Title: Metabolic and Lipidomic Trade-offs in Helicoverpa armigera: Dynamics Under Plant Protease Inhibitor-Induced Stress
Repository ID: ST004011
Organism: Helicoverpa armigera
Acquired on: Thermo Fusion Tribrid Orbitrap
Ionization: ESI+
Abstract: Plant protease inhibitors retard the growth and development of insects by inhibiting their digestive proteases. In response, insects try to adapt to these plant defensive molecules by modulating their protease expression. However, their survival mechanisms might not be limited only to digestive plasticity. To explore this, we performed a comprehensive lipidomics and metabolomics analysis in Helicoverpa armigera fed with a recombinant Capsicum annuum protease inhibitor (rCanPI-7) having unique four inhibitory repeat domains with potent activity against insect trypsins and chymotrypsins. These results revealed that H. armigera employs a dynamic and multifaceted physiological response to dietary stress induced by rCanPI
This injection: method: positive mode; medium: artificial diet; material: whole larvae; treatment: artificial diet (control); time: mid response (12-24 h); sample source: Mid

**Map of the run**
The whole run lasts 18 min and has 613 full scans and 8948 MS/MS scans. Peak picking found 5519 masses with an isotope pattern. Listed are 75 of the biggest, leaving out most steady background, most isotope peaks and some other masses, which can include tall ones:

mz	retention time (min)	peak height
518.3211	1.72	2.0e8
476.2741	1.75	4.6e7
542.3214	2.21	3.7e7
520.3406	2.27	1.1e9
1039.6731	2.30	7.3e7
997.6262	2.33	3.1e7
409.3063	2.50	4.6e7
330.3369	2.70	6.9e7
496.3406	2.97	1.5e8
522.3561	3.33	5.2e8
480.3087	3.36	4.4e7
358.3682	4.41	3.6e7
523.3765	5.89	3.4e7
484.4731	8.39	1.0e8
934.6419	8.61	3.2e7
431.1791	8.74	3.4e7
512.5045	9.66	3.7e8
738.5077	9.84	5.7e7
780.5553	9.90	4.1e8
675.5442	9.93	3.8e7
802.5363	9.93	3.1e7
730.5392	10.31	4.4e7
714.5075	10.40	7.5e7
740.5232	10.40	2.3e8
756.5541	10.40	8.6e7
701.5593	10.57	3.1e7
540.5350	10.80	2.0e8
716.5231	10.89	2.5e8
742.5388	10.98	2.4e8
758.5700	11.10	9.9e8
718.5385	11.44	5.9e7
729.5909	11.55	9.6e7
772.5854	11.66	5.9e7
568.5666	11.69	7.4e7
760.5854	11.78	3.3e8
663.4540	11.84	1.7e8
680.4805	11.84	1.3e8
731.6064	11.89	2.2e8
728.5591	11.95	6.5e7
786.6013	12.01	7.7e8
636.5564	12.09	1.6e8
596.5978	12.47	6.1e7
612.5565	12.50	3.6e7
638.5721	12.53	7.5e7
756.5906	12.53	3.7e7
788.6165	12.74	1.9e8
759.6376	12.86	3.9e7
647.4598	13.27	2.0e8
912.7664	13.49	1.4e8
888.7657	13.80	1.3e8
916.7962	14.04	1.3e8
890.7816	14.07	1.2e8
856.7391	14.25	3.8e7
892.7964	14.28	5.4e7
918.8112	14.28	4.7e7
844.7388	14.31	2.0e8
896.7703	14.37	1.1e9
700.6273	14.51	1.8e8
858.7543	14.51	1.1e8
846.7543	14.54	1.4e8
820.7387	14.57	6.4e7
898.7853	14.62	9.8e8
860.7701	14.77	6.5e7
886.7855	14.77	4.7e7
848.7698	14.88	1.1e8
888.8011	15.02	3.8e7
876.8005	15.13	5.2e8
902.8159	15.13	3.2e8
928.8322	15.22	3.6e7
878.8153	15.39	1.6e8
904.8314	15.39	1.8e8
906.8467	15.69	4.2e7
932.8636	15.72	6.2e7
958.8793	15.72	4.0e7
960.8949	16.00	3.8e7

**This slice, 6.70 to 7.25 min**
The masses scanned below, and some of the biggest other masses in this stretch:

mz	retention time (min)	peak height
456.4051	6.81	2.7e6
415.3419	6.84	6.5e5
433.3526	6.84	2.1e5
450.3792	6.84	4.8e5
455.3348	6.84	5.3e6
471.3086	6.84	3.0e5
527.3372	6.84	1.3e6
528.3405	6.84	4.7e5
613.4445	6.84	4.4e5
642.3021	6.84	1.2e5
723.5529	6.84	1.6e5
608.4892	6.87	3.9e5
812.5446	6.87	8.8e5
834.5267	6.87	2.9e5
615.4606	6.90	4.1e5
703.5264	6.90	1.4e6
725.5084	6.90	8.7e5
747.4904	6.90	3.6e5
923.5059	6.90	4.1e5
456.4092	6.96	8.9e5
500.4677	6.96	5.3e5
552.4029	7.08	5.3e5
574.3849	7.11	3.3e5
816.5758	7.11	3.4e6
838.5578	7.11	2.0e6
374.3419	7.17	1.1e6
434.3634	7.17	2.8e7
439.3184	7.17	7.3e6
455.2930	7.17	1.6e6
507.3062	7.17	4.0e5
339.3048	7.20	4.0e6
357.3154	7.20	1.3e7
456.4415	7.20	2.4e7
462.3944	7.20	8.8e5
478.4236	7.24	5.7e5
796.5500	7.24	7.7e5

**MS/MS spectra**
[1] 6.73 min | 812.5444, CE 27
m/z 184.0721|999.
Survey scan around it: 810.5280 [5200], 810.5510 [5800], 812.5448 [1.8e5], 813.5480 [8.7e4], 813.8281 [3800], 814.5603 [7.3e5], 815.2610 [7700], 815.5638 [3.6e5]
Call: Probably PC 36:5;O2, C44H78NO10P, as [M+H]+.
Fragment ions:
- m/z 184.0721 C5H15NO4P+

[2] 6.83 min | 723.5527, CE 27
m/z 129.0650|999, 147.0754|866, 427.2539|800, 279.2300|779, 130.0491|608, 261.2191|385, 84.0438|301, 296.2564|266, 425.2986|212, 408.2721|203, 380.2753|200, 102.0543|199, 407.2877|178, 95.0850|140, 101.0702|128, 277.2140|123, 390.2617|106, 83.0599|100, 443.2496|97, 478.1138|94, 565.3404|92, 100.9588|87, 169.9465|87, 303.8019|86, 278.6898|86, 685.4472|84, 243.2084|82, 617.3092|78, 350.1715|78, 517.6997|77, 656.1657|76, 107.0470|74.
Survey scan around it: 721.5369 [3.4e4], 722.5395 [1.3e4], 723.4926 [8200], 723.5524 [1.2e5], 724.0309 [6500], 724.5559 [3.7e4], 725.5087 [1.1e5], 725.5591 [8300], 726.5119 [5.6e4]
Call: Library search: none. Formula candidates: C41H75N2O8+, score 0.61. Assuming C41H75N2O8+: fragment formulas: 425.2986 C23H41N2O5+, 408.2721 C23H38NO5+, 407.2877 C23H39N2O4+, 390.2617 C23H36NO4+, 296.2564 C18H34NO2+, 279.2300 C18H31O2+, 277.2140 C18H29O2+, 261.2191 C18H29O+, 147.0754 C5H11N2O3+, 130.0491 C5H8NO3+, 129.0650 C5H9N2O2+, 102.0543 C4H8NO2+, 101.0702 C4H9N2O+, 95.0850 C7H11+, 84.0438 C4H6NO+, 83.0599 C4H7N2+.

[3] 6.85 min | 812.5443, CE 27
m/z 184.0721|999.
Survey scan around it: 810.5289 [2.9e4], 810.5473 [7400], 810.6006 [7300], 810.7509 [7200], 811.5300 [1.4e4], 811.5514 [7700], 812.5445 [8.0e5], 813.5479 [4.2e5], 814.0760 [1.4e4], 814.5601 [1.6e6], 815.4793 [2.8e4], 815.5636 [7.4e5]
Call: Probably PC 36:5;O2, C44H78NO10P, as [M+H]+.
Fragment ions:
- m/z 184.0721 C5H15NO4P+

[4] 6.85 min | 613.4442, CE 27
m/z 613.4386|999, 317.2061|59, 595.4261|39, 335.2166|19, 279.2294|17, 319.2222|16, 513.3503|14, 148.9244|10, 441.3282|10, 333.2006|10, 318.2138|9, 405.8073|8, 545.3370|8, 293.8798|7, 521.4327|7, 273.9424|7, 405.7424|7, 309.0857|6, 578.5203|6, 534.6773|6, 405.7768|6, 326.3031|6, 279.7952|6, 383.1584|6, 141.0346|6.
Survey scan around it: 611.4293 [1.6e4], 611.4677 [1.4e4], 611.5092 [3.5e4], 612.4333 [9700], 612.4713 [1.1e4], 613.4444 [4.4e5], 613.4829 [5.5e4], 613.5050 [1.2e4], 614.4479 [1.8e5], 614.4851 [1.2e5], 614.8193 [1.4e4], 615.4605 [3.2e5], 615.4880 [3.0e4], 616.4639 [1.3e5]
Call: Ion formula probably C36H62NaO6+.
Ranked candidates for C36H62O6 [M+Na]+:
- CCCCCC1OC1CC=CCCCCCCCC(=O)OOC(=O)CCCCCCCC=CCC1OC1CCCCC (in silico): 0.13
- none of these: 0.87
Fragment ions:
- m/z 279.2294 C18H31O2+
- m/z 317.2061 C18H30NaO3+
- m/z 319.2222 C18H32NaO3+
- m/z 333.2006 C18H30NaO4+
- m/z 335.2166 C18H32NaO4+
- m/z 513.3503 C30H50NaO5+ (loss of C6H12O)
- m/z 521.4327 C36H57O2+
- m/z 613.4386 precursor

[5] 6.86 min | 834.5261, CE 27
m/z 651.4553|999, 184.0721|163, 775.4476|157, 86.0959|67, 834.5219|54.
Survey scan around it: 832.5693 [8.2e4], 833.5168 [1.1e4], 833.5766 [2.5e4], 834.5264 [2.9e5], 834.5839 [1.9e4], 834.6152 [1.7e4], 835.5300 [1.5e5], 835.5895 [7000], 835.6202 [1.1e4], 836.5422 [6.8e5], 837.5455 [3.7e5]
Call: Elutes with scan 1, and together they fit one molecule, C44H78NO10P, as [M+H]+ there and [M+Na]+ here. The ion is then C44H78NNaO10P+.
Fragment ions:
- m/z 86.0959 C5H12N+
- m/z 775.4476 C41H69NaO10P+ (loss of C3H9N)
- m/z 834.5219 precursor

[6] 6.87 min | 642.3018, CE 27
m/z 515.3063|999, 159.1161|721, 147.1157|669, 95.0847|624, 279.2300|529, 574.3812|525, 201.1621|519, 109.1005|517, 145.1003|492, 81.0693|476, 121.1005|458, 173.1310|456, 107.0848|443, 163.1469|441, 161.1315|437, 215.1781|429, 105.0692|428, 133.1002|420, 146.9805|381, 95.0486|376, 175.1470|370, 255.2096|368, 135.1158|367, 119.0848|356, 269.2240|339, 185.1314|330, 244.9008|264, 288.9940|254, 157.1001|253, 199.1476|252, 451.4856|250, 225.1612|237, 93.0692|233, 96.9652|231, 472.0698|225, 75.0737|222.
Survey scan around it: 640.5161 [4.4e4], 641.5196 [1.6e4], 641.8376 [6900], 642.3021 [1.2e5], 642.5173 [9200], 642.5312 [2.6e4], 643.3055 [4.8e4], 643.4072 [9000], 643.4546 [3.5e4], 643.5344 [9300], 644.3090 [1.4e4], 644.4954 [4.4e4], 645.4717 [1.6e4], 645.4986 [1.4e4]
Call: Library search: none. No confident formula. Low-mass fragments fit 173.1310 C13H17+, 163.1469 C12H19+, 161.1315 C12H17+, 159.1161 C12H15+, 157.1001 C12H13+, 147.1157 C11H15+, 145.1003 C11H13+, 135.1158 C10H15+, 133.1002 C10H13+, 121.1005 C9H13+, 119.0848 C9H11+, 109.1005 C8H13+, 107.0848 C8H11+, 105.0692 C8H9+, 95.0847 C7H11+, 95.0486 C6H7O+, 93.0692 C7H9+, 81.0693 C6H9+.

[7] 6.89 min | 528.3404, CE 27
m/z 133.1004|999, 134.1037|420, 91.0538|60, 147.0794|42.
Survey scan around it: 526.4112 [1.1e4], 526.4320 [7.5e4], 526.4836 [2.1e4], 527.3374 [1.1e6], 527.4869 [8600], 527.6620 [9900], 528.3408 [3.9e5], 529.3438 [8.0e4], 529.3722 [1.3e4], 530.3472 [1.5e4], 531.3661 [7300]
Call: Ion formula probably C32H47O6+. What was isolated is the M+1 isotope of that ion.

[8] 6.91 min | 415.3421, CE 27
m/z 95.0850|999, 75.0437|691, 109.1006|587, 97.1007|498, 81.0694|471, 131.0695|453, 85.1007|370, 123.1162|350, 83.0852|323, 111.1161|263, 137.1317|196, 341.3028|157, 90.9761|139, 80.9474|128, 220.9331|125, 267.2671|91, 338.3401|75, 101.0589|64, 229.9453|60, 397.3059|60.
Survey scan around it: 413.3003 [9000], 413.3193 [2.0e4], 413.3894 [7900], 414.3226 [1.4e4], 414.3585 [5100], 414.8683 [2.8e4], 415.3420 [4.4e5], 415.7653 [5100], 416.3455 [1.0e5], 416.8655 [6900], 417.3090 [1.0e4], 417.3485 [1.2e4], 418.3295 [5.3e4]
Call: C24H47O5+; most likely C24H46O5 as [M+H]+. No structure assigned.
Fragment ions:
- m/z 75.0437 C3H7O2+
- m/z 81.0694 C6H9+
- m/z 83.0852 C6H11+
- m/z 85.1007 C6H13+
- m/z 95.0850 C7H11+
- m/z 97.1007 C7H13+
- m/z 101.0589 C5H9O2+
- m/z 109.1006 C8H13+
- m/z 111.1161 C8H15+
- m/z 123.1162 C9H15+
- m/z 131.0695 C6H11O3+
- m/z 137.1317 C10H17+
- m/z 267.2671 C18H35O+ (loss of C6H12O4)
- m/z 341.3028 C21H41O3+ (loss of C3H6O2)

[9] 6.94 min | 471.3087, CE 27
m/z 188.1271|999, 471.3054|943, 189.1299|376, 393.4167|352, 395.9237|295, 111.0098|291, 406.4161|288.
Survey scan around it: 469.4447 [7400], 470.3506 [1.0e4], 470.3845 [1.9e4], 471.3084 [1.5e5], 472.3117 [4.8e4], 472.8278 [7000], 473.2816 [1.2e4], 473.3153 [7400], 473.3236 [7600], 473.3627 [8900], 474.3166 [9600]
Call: Ion formula C24H48KO6+; adduct and structure open. This ion alone may not settle the call. Much of the strong signal is not assigned to this ion.

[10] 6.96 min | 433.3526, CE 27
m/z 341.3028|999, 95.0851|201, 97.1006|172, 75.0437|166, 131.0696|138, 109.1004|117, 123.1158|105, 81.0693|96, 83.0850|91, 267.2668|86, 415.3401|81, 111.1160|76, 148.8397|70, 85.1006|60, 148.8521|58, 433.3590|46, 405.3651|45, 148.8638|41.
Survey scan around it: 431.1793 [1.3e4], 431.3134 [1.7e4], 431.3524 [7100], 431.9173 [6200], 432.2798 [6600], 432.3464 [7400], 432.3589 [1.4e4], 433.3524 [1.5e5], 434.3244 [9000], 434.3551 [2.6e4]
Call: Comes out with scan 9, and the two masses fit one molecule, C24H48O6, as [M+K]+ there and [M+H]+ here. Tentatively 3-(2,3-Dihydroxypropoxy)-2-hydroxypropyl stearate, CCCCCCCCCCCCCCCCCC(=O)OCC(O)COCC(O)CO or a related isomer (C24H48O6, [M+H]+).
Fragment ions:
- m/z 75.0437 C3H7O2+
- m/z 81.0693 C6H9+
- m/z 83.0850 C6H11+
- m/z 85.1006 C6H13+
- m/z 95.0851 C7H11+
- m/z 97.1006 C7H13+
- m/z 109.1004 C8H13+
- m/z 111.1160 C8H15+
- m/z 123.1158 C9H15+
- m/z 131.0696 C6H11O3+
- m/z 267.2668 C18H35O+ (loss of C6H14O5)
- m/z 341.3028 C21H41O3+ (loss of C3H8O3)
- m/z 415.3401 C24H47O5+ (loss of H2O)

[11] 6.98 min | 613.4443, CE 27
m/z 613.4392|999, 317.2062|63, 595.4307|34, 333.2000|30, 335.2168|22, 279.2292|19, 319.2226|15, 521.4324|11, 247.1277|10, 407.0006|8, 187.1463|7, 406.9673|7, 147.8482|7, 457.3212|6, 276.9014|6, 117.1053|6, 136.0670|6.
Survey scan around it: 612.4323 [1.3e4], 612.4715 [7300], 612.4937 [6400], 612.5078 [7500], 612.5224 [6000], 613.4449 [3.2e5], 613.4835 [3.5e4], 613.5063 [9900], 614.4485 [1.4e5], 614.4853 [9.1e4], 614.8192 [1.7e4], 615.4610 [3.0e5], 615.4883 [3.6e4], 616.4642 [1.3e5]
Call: Ion formula probably C36H62NaO6+.
Ranked candidates for C36H62O6 [M+Na]+:
- CCCCCC1OC1CC=CCCCCCCCC(=O)OOC(=O)CCCCCCCC=CCC1OC1CCCCC (in silico): 0.13
- none of these: 0.87
Fragment ions:
- m/z 187.1463 C14H19+
- m/z 317.2062 C18H30NaO3+
- m/z 319.2226 C18H32NaO3+
- m/z 335.2168 C18H32NaO4+
- m/z 521.4324 C36H57O2+
- m/z 595.4307 C36H60NaO5+ (loss of H2O)
- m/z 613.4392 precursor

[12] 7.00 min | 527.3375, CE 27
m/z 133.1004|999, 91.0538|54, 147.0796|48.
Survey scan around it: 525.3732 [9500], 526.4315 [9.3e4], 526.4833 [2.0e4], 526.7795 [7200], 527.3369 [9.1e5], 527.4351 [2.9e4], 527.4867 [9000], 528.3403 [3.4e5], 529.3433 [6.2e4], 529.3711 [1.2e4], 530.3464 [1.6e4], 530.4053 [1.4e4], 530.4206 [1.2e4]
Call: Ion formula probably C32H47O6+.
Fragment ions:
- m/z 91.0538 C7H7+
- m/z 133.1004 C10H13+
- m/z 147.0796 C10H11O+

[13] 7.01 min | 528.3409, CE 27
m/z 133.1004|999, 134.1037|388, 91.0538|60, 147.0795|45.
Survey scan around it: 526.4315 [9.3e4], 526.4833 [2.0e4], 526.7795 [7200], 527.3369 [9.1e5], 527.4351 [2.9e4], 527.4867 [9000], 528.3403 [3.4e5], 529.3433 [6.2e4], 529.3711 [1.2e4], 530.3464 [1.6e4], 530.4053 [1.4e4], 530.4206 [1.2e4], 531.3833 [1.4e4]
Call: Ion formula probably C32H47O6+. What was isolated is the M+1 isotope of that ion.

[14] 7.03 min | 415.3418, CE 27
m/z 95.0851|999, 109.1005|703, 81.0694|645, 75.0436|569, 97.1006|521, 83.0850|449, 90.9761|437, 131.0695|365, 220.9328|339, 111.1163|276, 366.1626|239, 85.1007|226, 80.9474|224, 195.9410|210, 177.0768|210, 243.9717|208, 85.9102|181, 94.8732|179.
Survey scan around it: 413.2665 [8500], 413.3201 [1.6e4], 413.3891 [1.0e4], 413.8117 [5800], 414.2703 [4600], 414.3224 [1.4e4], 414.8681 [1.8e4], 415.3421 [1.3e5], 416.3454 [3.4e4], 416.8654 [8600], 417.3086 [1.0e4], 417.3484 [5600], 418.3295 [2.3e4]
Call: Comes out with scan 10, and together they fit one molecule, C24H48O6, as [M+H]+ there and [M+H-H2O]+ here. That would make the ion C24H47O5+.
Fragment ions:
- m/z 75.0436 C3H7O2+
- m/z 81.0694 C6H9+
- m/z 83.0850 C6H11+
- m/z 85.1007 C6H13+
- m/z 95.0851 C7H11+
- m/z 97.1006 C7H13+
- m/z 109.1005 C8H13+
- m/z 111.1163 C8H15+
- m/z 131.0695 C6H11O3+

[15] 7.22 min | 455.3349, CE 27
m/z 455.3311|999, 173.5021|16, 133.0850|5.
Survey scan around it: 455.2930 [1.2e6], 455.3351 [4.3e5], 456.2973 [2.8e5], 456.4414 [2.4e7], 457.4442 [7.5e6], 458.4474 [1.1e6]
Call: This mass peaks at the same time as that of scan 10, and the two masses fit one molecule, C24H48O6, as [M+H]+ there and [M+Na]+ here. The ion is then C24H48NaO6+.

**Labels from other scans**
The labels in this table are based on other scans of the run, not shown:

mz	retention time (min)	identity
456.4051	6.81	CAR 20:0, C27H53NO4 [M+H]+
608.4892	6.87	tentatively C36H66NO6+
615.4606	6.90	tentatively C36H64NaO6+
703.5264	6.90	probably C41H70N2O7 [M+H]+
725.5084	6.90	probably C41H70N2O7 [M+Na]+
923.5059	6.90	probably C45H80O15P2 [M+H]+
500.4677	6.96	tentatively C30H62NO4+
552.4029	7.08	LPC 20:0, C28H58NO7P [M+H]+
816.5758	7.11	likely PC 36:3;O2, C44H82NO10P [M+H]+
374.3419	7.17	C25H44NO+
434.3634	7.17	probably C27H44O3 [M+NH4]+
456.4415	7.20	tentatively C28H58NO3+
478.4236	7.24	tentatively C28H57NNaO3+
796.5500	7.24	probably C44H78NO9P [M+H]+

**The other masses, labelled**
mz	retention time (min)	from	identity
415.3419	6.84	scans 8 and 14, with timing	probably [M+H-H2O]+ of the molecule that gives 433.3526 (C24H48O6), usually a lab contaminant
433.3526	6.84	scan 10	tentatively 3-(2,3-Dihydroxypropoxy)-2-hydroxypropyl stearate or an isomer, C24H48O6 [M+H]+, usually a lab contaminant
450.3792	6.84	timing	probably [M+NH4]+ of the molecule that gives 433.3526 (C24H48O6), usually a lab contaminant
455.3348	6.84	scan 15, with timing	probably [M+Na]+ of the molecule that gives 433.3526 (C24H48O6), usually a lab contaminant
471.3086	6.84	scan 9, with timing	probably [M+K]+ of the molecule that gives 433.3526 (C24H48O6), usually a lab contaminant
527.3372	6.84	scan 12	tentatively C32H47O6+
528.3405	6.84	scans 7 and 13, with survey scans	probably an isotope peak of 527.3372
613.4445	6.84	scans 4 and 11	tentatively C36H62NaO6+
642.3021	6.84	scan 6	unknown
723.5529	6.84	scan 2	unknown
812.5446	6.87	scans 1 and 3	likely PC 36:5;O2, C44H78NO10P [M+H]+
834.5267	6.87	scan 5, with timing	probably [M+Na]+ of the molecule that gives 812.5446 (likely PC 36:5;O2)
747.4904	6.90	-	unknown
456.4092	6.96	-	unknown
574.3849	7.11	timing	probably [M+Na]+ of the molecule that gives 552.4029 (LPC 20:0)
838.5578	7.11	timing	probably [M+Na]+ of the molecule that gives 816.5758 (likely PC 36:3;O2)
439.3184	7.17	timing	probably [M+Na]+ of the molecule that gives 434.3634 (C27H44O3)
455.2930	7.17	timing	probably [M+K]+ of the molecule that gives 434.3634 (C27H44O3)
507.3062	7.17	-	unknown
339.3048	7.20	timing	probably [M+H-H2O]+ of the molecule that gives 374.3419 (C25H40O)
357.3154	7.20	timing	probably [M+H]+ of the molecule that gives 374.3419 (C25H40O)
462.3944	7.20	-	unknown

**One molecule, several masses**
- At 6.84 min, 5 masses probably come from one molecule, tentatively 3-(2,3-Dihydroxypropoxy)-2-hydroxypropyl stearate or an isomer (C24H48O6), usually a lab contaminant: 433.3526 [M+H]+, 455.3348 [M+Na]+, 450.3792 [M+NH4]+, 471.3086 [M+K]+ and 415.3419 [M+H-H2O]+.
- At 6.87 min, 2 masses probably come from one molecule, likely PC 36:5;O2 (C44H78NO10P): 812.5446 [M+H]+ and 834.5267 [M+Na]+.
- At 7.08 min, 2 masses probably come from one molecule, LPC 20:0 (C28H58NO7P): 552.4029 [M+H]+ and 574.3849 [M+Na]+.
- At 7.11 min, 2 masses probably come from one molecule, likely PC 36:3;O2 (C44H82NO10P): 816.5758 [M+H]+ and 838.5578 [M+Na]+.
- At 7.17 min, 3 masses probably come from one molecule, C27H44O3: 434.3634 [M+NH4]+, 439.3184 [M+Na]+ and 455.2930 [M+K]+.
- At 7.17 min, 3 masses probably come from one molecule, C25H40O: 374.3419 [M+NH4]+, 357.3154 [M+H]+ and 339.3048 [M+H-H2O]+.